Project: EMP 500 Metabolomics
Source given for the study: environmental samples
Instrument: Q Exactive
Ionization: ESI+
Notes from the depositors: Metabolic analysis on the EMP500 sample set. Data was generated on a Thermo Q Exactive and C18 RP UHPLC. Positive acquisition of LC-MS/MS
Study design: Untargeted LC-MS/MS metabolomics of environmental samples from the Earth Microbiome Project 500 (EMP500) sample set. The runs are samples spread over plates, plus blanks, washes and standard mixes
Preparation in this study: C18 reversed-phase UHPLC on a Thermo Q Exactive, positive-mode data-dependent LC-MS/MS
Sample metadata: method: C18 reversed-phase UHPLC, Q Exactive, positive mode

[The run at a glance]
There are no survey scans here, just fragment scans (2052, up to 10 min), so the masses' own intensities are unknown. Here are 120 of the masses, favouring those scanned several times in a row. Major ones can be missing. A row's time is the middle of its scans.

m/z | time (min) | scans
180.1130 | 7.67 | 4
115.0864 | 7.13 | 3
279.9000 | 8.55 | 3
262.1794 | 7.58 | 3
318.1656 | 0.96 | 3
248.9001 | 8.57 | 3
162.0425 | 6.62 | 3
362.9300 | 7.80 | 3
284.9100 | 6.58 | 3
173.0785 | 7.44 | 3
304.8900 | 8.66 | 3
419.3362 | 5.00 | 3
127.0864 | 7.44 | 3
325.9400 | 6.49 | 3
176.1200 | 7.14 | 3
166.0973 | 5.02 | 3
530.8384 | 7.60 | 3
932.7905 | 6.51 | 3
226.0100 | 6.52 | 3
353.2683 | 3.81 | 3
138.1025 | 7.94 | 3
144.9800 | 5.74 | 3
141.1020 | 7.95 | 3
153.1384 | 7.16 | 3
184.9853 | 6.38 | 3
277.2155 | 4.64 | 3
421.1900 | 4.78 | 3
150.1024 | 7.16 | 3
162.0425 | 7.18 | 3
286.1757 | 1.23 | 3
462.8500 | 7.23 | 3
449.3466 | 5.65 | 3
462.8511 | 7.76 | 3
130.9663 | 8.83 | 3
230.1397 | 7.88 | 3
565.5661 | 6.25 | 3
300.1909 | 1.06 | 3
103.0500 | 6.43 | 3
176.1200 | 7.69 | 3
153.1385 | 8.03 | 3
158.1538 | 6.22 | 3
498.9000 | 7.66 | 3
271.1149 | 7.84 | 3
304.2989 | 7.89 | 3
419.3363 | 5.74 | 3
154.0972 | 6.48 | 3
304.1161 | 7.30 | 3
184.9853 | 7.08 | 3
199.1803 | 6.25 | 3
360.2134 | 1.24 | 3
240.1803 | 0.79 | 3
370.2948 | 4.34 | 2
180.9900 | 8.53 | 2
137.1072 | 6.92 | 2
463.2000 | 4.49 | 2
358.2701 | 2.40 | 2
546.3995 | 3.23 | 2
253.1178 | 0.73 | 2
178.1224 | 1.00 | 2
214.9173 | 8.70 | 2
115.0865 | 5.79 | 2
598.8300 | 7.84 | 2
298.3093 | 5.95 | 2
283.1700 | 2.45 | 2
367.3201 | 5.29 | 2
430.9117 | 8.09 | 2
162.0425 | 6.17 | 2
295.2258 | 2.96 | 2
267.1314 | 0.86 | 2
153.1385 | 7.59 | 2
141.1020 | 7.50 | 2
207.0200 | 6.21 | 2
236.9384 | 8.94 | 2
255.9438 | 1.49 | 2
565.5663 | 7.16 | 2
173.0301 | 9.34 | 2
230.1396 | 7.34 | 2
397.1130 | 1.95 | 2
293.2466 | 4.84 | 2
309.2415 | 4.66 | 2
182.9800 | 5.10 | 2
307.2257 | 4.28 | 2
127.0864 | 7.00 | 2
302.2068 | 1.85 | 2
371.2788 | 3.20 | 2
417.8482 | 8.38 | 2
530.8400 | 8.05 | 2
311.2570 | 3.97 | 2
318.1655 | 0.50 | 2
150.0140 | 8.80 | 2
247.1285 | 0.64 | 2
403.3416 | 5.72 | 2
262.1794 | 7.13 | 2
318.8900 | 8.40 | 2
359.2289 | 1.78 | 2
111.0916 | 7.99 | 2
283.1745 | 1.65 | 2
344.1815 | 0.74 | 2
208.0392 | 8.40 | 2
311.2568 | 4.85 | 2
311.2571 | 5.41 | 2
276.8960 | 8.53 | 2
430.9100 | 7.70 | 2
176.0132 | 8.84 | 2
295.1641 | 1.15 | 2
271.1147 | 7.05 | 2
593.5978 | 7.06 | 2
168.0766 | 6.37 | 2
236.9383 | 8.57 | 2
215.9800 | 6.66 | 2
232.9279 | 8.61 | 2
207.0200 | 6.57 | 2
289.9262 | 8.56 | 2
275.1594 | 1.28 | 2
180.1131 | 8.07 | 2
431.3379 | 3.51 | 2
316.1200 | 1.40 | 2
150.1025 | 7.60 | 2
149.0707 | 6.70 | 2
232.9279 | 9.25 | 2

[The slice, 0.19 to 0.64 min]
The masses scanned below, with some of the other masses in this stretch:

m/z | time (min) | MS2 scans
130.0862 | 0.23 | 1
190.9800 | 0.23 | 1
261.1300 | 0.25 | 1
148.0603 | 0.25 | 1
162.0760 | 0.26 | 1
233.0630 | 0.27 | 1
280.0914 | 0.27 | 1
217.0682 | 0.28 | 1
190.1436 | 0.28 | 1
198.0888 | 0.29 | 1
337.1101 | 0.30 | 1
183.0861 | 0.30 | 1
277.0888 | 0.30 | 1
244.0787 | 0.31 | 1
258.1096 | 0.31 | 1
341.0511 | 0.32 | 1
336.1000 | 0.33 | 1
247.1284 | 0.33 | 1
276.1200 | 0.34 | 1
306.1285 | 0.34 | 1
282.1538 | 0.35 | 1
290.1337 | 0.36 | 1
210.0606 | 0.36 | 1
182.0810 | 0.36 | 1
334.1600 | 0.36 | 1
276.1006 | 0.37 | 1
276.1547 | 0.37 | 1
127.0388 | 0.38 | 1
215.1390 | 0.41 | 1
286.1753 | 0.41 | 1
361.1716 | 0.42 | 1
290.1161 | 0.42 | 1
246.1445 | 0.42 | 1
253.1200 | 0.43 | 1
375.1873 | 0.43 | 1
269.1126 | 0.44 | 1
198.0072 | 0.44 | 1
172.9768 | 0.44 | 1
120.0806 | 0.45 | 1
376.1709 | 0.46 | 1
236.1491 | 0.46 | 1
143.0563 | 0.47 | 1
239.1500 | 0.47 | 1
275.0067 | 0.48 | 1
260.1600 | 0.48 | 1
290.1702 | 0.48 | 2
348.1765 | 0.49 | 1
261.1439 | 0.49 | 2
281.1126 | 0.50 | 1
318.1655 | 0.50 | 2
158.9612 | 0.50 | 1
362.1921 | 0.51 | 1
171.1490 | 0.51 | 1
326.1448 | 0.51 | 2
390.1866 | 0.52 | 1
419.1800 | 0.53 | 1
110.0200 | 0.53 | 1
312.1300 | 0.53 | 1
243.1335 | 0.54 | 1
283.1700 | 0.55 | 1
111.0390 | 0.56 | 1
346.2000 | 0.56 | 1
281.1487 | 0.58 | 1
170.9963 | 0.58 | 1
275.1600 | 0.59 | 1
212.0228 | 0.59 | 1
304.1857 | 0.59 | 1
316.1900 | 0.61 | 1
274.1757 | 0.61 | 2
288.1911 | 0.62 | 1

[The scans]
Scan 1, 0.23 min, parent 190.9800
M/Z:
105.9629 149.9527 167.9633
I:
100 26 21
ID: Likely inorganic or metal-containing ion. Confidence 0.80.

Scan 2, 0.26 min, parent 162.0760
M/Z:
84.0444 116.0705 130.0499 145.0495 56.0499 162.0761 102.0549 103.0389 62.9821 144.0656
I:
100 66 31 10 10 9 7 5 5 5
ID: Level 2: Glutamic acid gamma methyl ester | C6H11NO4 | [M+H]+ | COC(=O)CCC(N)C(=O)O.
Fragment ions:
  162.0761: C6H12NO4+ precursor
  145.0495: C6H9O4+ (loss of NH3)
  144.0656: C6H10NO3+ (loss of H2O)
  130.0499: C5H8NO3+ (loss of CH4O)
  116.0705: C5H10NO2+ (loss of CH2O2)
  103.0389: C4H7O3+ (loss of C2H5NO)
  102.0549: C4H8NO2+ (*CCC(N)C(=O)O)
  84.0444: C4H6NO+ (loss of C2H6O3)
  56.0499: C3H6N+ (loss of C3H6O4)

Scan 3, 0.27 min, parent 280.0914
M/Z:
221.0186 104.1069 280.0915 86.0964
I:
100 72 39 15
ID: C8H20NO6P, seen as [M+Na]+; assigned to Glycero-3-phosphocholine, C[N+](C)(C)CCOP(=O)([O-])OCC(O)CO. Confidence 0.98. Class: Glycerophospholipids.
Fragment ions:
  280.0915: C8H20NNaO6P+ precursor
  221.0186: C5H11NaO6P+ (*CCOP(=O)([O-])OCC(O)CO)
  104.1069: C5H14NO+ choline
  86.0964: C5H12N+ (loss of C3H8NaO6P)
Structure candidates for C8H20NO6P [M+Na]+, most likely first:
  Glycero-3-phosphocholine, C[N+](C)(C)CCOP(=O)([O-])OCC(O)CO: 0.98
  other: 0.02

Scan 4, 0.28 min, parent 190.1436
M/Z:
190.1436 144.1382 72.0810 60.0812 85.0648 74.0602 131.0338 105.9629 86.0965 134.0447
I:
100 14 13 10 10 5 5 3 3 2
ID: Ion formula C9H20NO3+; adduct and structure open. Confidence 0.99.
Fragment ions:
  190.1436: C9H20NO3+ precursor
  144.1382: C8H18NO+ (loss of CH2O2)
  86.0965: C5H12N+ (loss of C4H8O3)
  85.0648: C5H9O+ (loss of C4H11NO2)
  74.0602: C3H8NO+ (loss of C6H12O2)
  72.0810: C4H10N+ (loss of C5H10O3)
  60.0812: C3H10N+ (loss of C6H10O3)

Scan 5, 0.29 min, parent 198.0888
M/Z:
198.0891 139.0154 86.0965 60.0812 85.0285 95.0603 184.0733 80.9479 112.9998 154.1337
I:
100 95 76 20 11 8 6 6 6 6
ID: Likely formula C6H17NO4P ([M]+, ion C6H17NO4P+). Confidence 0.79.
Fragment ions:
  198.0891: C6H17NO4P+ precursor
  184.0733: C5H15NO4P+ (loss of CH2)
  139.0154: C3H8O4P+ (loss of C3H9N)
  112.9998: CH6O4P+ (loss of C5H11N)
  86.0965: C5H12N+ (loss of CH5O4P)
  60.0812: C3H10N+ (loss of C3H7O4P)
Structure candidates for C6H16NO4P [M+H]+, most likely first:
  2-[hydroxy(methoxy)phosphoryl]oxyethyl-trimethylazanium, COP(=O)([O-])OCC[N+](C)(C)C: 0.13
  other: 0.87

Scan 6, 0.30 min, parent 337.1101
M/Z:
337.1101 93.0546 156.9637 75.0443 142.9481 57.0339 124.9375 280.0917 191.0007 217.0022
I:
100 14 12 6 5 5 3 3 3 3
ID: Best ion formula, uncertain: C11H22NaO10+. Another ion of the same compound would help confirm this.

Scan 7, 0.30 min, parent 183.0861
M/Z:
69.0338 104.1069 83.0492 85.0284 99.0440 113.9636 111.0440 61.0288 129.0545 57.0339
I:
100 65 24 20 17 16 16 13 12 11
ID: Likely Mannitol, OCC(O)C(O)C(O)C(O)CO or a close isomer (C6H14O6, [M+H]+). Confidence 0.87. Class: Organooxygen compounds.
Fragment ions:
  129.0545: C6H9O3+ (loss of 3 H2O)
  111.0440: C6H7O2+
  99.0440: C5H7O2+
  85.0284: C4H5O2+
  83.0492: C5H7O+
  69.0338: C4H5O+
  61.0288: C2H5O2+ (loss of C4H10O4)
  57.0339: C3H5O+

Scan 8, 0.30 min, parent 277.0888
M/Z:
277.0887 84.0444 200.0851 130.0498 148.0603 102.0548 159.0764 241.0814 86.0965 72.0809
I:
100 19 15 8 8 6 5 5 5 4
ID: Low-mass fragments fit 159.0764 C6H11N2O3+, 130.0498 C5H8NO3+, 102.0548 C4H8NO2+, 86.0965 C5H12N+, 84.0444 C4H6NO+, 72.0809 C4H10N+. Often a marker: 86.0965 (leucine or isoleucine immonium), 84.0444 (glutamate or glutamine fragment); isomers are possible. Formula: undetermined. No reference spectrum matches.

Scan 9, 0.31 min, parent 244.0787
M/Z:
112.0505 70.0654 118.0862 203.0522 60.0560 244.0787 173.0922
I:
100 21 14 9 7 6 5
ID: Likely formula C8H15NO6 ([M+Na]+, ion C8H15NNaO6+).

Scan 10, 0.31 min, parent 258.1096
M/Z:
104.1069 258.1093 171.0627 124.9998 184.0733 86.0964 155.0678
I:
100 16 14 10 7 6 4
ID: Appears at about the same time as scan 3, and together they fit one molecule, C8H20NO6P, as [M+Na]+ there and [M+H]+ here. Without that clue: [M]+ of Glycero-3-phosphocholine (C8H21NO6P); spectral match. O(CC[N+](C)(C)C)P(=O)(O)OCC(O)CO. (Glycerophospholipids).
Fragment ions:
  258.1093: C8H21NO6P+ precursor
  184.0733: C5H15NO4P+ (loss of C3H6O2)
  124.9998: C2H6O4P+ (loss of C6H15NO2)
  104.1069: C5H14NO+ (loss of C3H7O5P)
  86.0964: C5H12N+ (loss of C3H9O6P)

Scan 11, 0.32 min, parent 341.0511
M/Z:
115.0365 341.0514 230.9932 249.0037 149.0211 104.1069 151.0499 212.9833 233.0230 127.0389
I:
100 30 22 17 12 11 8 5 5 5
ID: Tentatively O=S(=O)(O)CC1OC(OCC(O)CO)C(O)C(O)C1O or a related isomer (C9H18O10S, [M+Na]+). Confidence 0.68. Class: Glycerolipids.
Fragment ions:
  341.0514: C9H18NaO10S+ precursor
  249.0037: C6H10NaO7S+ (loss of C3H8O3)
  127.0389: C6H7O3+
  115.0365: C3H8NaO3+

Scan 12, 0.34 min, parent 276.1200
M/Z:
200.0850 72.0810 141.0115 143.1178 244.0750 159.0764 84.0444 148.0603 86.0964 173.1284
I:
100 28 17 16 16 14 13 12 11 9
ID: Best ion formula, uncertain: C10H18N3O6+. This scan alone may not settle the call. Some main peaks are unassigned, so the spectrum may be mixed.

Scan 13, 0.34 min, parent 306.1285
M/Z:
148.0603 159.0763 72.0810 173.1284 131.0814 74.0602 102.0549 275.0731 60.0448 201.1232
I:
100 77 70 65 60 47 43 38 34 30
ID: Likely formula C11H19N3O7 ([M+H]+, ion C11H20N3O7+). Confidence 1.00.
Fragment ions:
  201.1232: C9H17N2O3+ (loss of C2H3NO4)
  173.1284: C8H17N2O2+ (loss of C3H3NO5)
  159.0763: C6H11N2O3+ (loss of C5H9NO4)
  148.0603: C5H10NO4+ (loss of C6H10N2O3)
  131.0814: C5H11N2O2+ (loss of C6H9NO5)
  102.0549: C4H8NO2+
  74.0602: C3H8NO+
  72.0810: C4H10N+
  60.0448: C2H6NO+

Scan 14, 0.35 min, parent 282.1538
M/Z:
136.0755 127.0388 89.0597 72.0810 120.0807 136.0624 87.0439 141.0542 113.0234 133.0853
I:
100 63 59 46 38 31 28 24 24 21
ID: Best ion formula, uncertain: C11H24NO7+. This scan alone may not settle the call. Confidence 0.86.
Fragment ions:
  141.0542: C7H9O3+
  133.0853: C6H13O3+ (loss of C5H11NO4)
  127.0388: C6H7O3+
  113.0234: C5H5O3+
  89.0597: C4H9O2+ (loss of C7H15NO5)
  87.0439: C4H7O2+ (loss of C7H17NO5)

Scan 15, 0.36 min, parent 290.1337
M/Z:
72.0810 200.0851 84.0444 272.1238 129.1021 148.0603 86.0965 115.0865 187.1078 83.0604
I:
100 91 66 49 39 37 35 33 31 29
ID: Likely formula C11H19N3O6 ([M+H]+, ion C11H20N3O6+). Confidence 0.98. Class: Carboxylic acids and derivatives.
Fragment ions:
  272.1238: C11H18N3O5+ (loss of H2O)
  187.1078: C8H15N2O3+ (loss of C3H5NO3)
  148.0603: C5H10NO4+ (loss of C6H10N2O2)
  129.1021: C6H13N2O+ (loss of C5H7NO5)
  115.0865: C5H11N2O+ (loss of C6H9NO5)
  86.0965: C5H12N+
  84.0444: C4H6NO+
  83.0604: C4H7N2+
  72.0810: C4H10N+

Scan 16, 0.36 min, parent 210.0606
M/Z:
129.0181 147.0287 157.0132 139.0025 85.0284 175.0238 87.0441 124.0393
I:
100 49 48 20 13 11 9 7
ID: C6H8O7, seen as [M+NH4]+; assigned to Citric acid, O=C(O)CC(O)(CC(=O)O)C(=O)O. Confidence 0.90. Class: Carboxylic acids and derivatives.
Fragment ions:
  175.0238: C6H7O6+ (loss of H2O + NH3)
  157.0132: C6H5O5+ (loss of 2 H2O + NH3)
  147.0287: C5H7O5+ (loss of CH5NO2)
  129.0181: C5H5O4+
  87.0441: C4H7O2+ (loss of C2H5NO5)
  85.0284: C4H5O2+ (loss of C2H7NO5)
Structure candidates for C6H8O7 [M+NH4]+, most likely first:
  Citric acid, O=C(O)CC(O)(CC(=O)O)C(=O)O: 0.90
  other: 0.10

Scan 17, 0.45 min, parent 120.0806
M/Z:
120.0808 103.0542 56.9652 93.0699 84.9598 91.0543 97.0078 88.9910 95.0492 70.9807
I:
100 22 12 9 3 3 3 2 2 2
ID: Ion formula C8H10N+; adduct and structure open. This scan alone may not settle the call. Confidence 0.98.
Fragment ions:
  120.0808: C8H10N+ precursor
  103.0542: C8H7+ (loss of NH3)
  93.0699: C7H9+ (loss of HCN)
  91.0543: C7H7+ (loss of CH3N)

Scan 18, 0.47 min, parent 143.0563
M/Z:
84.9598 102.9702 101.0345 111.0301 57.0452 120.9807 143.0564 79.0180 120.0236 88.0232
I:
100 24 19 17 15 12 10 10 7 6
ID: Losses from the precursor: CH4O to 111.0301. Low-mass fragments fit 101.0345 C3H5N2O2+, 57.0452 C2H5N2+. Formula: undetermined. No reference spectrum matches.

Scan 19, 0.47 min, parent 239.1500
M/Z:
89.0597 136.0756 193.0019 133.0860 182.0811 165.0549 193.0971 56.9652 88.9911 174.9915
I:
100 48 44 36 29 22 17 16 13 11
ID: Likely pentaethylene glycol, OCCOCCOCCOCCOCCO (C10H22O6, [M+H]+). Some main peaks are unassigned, so the spectrum may be mixed.

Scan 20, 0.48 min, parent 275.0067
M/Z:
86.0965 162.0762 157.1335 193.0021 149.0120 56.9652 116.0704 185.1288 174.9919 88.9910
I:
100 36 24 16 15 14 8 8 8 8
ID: Formula: undetermined. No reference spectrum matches.

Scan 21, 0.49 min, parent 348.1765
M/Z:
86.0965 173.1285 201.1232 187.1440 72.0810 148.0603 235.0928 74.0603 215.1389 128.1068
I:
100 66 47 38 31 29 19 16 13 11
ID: Likely formula C14H25N3O7 ([M+H]+, ion C14H26N3O7+). Confidence 0.97. Class: Polypeptides.
Fragment ions:
  235.0928: C8H15N2O6+ (loss of C6H11NO)
  215.1389: C10H19N2O3+ (loss of C4H7NO4)
  201.1232: C9H17N2O3+ (loss of C5H9NO4)
  187.1440: C9H19N2O2+ (loss of C5H7NO5)
  173.1285: C8H17N2O2+ (loss of C6H9NO5)
  148.0603: C5H10NO4+
  128.1068: C7H14NO+
  86.0965: C5H12N+
  74.0603: C3H8NO+
  72.0810: C4H10N+
Structure candidates for C14H25N3O7 [M+H]+, most likely first:
  Leu-Ser-Glu, CC(C)CC(N)C(=O)NC(CO)C(=O)NC(CCC(=O)O)C(=O)O: 0.17
  other: 0.83

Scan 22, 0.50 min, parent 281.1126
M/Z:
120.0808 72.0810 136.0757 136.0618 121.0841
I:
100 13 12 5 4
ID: Tentatively H-phe-asp-oh, NC(Cc1ccccc1)C(=O)NC(CC(=O)O)C(=O)O or a related isomer (C13H16N2O5, [M+H]+). Confidence 0.69. Class: Carboxylic acids and derivatives. This scan alone may not settle the call.
Fragment ions:
  136.0757: C8H10NO+ (loss of C5H7NO4)
  120.0808: C8H10N+ (loss of C5H7NO5)
  72.0810: C4H10N+

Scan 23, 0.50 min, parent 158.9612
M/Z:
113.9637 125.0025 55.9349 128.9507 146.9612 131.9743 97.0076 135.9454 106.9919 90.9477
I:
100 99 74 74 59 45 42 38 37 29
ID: Likely inorganic or metal-containing ion. Confidence 0.80.

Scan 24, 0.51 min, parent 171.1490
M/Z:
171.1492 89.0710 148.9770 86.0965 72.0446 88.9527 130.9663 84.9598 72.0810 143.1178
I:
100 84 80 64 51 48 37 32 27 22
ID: Likely formula C9H18N2O ([M+H]+, ion C9H19N2O+). Confidence 0.84.
Fragment ions:
  171.1492: C9H19N2O+ precursor
  143.1178: C7H15N2O+ (loss of C2H4)
  89.0710: C3H9N2O+ (loss of C6H10)
  86.0965: C5H12N+ (loss of C4H7NO)
  72.0810: C4H10N+ (loss of C5H9NO)
  72.0446: C3H6NO+ (loss of C6H13N)

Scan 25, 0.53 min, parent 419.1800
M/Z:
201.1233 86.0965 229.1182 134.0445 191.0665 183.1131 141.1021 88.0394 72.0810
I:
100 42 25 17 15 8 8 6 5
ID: Tentative formulas, best first: C21H27N2O7+ 0.58. If right, neutral C21H26N2O7, [M+H]+. Under C21H27N2O7+: fragments: 229.1182 C10H17N2O4+, 201.1233 C9H17N2O3+, 191.0665 C6H11N2O5+, 183.1131 C9H15N2O2+, 141.1021 C7H13N2O+, 134.0445 C4H8NO4+, 88.0394 C3H6NO2+, 86.0965 C5H12N+, 72.0810 C4H10N+. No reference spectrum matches.

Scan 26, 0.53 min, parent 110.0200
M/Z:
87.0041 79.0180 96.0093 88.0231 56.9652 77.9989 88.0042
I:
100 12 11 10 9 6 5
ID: Likely inorganic or metal-containing ion. This scan alone may not settle the call. Confidence 0.89.

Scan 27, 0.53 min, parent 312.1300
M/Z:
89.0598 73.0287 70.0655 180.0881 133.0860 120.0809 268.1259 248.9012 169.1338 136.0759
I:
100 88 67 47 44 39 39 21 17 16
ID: Likely formula C12H17N5O5 ([M+H]+, ion C12H18N5O5+). Confidence 0.90. Class: Purine nucleosides. This scan alone may not settle the call.
Fragment ions:
  180.0881: C7H10N5O+ (loss of C5H8O4)
  169.1338: C9H17N2O+ (loss of C3HN3O4)
  136.0759: C8H10NO+ (loss of C4H8N4O4)
  133.0860: C6H13O3+ (loss of C6H5N5O2)
  120.0809: C8H10N+ (loss of C4H8N4O5)
  89.0598: C4H9O2+
  73.0287: C3H5O2+
  70.0655: C4H8N+
Structure candidates for C12H17N5O5 [M+H]+, most likely first:
  N2,N2-Dimethylguanosine, CN(C)c1nc2c(ncn2C2OC(CO)C(O)C2O)c(=O)[nH]1: 0.16
  OCCNc1ncnc2c1ncn2C1OC(CO)C(O)C1O: 0.03
  other: 0.81

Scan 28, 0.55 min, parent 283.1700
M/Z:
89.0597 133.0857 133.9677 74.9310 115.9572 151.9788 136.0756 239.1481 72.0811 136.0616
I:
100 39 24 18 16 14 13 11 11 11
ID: Low-mass fragments fit 89.0597 C4H9O2+, 72.0811 C4H10N+. Often a marker: 89.0597 (polyethylene glycol unit); isomers are possible. Formula: undetermined. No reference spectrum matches.

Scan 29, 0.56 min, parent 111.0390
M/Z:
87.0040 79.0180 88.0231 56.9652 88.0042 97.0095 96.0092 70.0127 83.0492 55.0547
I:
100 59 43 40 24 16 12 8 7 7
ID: Formula: undetermined. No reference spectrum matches.

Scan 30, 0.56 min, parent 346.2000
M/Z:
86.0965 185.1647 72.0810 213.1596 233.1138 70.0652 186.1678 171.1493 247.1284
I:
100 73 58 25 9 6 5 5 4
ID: Low-mass fragments fit 86.0965 C5H12N+, 72.0810 C4H10N+, 70.0652 C4H8N+. Often a marker: 86.0965 (leucine or isoleucine immonium); isomers are possible. Formula: undetermined. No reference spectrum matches.

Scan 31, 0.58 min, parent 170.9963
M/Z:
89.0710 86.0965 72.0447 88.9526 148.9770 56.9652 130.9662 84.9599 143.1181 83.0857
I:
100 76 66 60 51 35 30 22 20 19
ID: Likely inorganic or metal-containing ion. This scan alone may not settle the call. Confidence 0.78.

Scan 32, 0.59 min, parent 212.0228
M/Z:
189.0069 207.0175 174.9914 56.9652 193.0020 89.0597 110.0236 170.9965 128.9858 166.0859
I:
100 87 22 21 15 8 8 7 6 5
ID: Likely metal adduct ion. Confidence 0.71.

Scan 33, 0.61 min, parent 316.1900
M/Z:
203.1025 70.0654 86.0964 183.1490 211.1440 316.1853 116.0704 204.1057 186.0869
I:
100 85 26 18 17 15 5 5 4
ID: Low-mass fragments fit 116.0704 C5H10NO2+, 86.0964 C5H12N+, 70.0654 C4H8N+. Often a marker: 86.0964 (leucine or isoleucine immonium), 70.0654 (proline immonium); isomers are possible. Formula: undetermined. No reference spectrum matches.

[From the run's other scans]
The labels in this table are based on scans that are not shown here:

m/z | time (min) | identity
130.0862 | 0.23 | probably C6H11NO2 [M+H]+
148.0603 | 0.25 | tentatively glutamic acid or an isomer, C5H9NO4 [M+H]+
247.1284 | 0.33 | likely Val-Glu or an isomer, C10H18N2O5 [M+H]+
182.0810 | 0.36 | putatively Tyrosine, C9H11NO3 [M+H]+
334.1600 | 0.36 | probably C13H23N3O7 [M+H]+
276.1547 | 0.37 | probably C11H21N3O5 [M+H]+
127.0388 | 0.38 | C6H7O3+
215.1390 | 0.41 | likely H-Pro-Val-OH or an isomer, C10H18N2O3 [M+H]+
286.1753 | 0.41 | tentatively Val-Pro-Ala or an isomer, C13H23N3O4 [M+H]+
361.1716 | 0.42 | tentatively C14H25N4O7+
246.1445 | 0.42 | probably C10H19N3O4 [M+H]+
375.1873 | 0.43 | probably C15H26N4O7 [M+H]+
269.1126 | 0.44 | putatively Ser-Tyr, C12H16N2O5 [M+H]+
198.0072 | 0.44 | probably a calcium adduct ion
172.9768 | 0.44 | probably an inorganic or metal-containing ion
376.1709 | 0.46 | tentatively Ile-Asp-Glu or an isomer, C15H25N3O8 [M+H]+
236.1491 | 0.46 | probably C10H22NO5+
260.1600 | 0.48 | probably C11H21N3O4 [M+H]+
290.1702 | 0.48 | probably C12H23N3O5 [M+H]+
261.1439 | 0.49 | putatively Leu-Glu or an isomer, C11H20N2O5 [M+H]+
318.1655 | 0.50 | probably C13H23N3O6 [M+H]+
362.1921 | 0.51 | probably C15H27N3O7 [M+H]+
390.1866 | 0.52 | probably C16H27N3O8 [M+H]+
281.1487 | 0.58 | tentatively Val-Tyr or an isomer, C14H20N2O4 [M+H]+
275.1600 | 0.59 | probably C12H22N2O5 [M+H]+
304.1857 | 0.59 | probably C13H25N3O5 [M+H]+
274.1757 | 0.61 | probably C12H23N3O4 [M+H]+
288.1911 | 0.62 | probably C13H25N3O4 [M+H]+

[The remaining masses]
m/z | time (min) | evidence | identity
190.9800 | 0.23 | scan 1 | probably an inorganic or metal-containing ion
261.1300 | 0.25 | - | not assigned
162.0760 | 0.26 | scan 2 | putatively Glutamic acid gamma methyl ester, C6H11NO4 [M+H]+
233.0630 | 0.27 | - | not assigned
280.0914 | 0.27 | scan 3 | Glycero-3-phosphocholine, C8H20NO6P [M+Na]+
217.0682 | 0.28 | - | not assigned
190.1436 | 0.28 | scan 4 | C9H20NO3+
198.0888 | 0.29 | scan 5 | probably C6H17NO4P [M]+
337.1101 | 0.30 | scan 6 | tentatively C11H22NaO10+
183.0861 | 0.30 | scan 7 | likely Mannitol or an isomer, C6H14O6 [M+H]+
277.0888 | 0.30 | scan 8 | not assigned
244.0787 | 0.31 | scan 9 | probably C8H15NO6 [M+Na]+
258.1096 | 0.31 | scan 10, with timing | putatively Glycero-3-phosphocholine, C8H21NO6P [M]+, though it may just be [M+H]+ of the molecule that gives 280.0914 (Glycero-3-phosphocholine)
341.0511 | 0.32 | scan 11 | tentatively O=S(=O)(O)CC1OC(OCC(O)CO)C(O)C(O)C1O or an isomer, C9H18O10S [M+Na]+
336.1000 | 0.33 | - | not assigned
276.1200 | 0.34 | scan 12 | tentatively C10H18N3O6+ (the spectrum may be mixed)
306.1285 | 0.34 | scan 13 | probably C11H19N3O7 [M+H]+
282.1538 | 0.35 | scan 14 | tentatively C11H24NO7+
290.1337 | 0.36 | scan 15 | probably C11H19N3O6 [M+H]+
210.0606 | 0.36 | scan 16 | Citric acid, C6H8O7 [M+NH4]+
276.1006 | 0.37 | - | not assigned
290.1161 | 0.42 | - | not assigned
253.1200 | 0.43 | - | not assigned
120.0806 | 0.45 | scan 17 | probably C8H10N+
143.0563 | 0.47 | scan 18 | not assigned
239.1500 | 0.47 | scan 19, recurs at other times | likely pentaethylene glycol, C10H22O6 [M+H]+ (the spectrum may be mixed), usually a lab contaminant (perhaps background, or a peak's tail)
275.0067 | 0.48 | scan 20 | not assigned
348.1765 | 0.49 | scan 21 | probably C14H25N3O7 [M+H]+
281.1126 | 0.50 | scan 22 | tentatively H-phe-asp-oh or an isomer, C13H16N2O5 [M+H]+
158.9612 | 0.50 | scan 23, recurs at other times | probably an inorganic or metal-containing ion (perhaps background, or a peak's tail)
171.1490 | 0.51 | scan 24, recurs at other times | probably C9H18N2O [M+H]+ (perhaps background, or a peak's tail)
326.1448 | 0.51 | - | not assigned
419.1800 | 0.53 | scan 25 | not assigned
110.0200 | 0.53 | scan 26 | probably an inorganic or metal-containing ion
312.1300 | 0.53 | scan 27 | probably C12H17N5O5 [M+H]+
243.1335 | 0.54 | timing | probably [M+H-NH3]+ of the molecule that gives 260.1600 (C11H21N3O4)
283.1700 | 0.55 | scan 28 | not assigned
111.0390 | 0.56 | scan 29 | not assigned
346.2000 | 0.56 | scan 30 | not assigned
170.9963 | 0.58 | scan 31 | probably an inorganic or metal-containing ion
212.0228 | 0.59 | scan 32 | probably a metal adduct ion
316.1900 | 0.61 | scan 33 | not assigned

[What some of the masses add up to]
- At 0.48 min, 2 masses probably come from one molecule, C11H21N3O4: 260.1600 [M+H]+ and 243.1335 [M+H-NH3]+.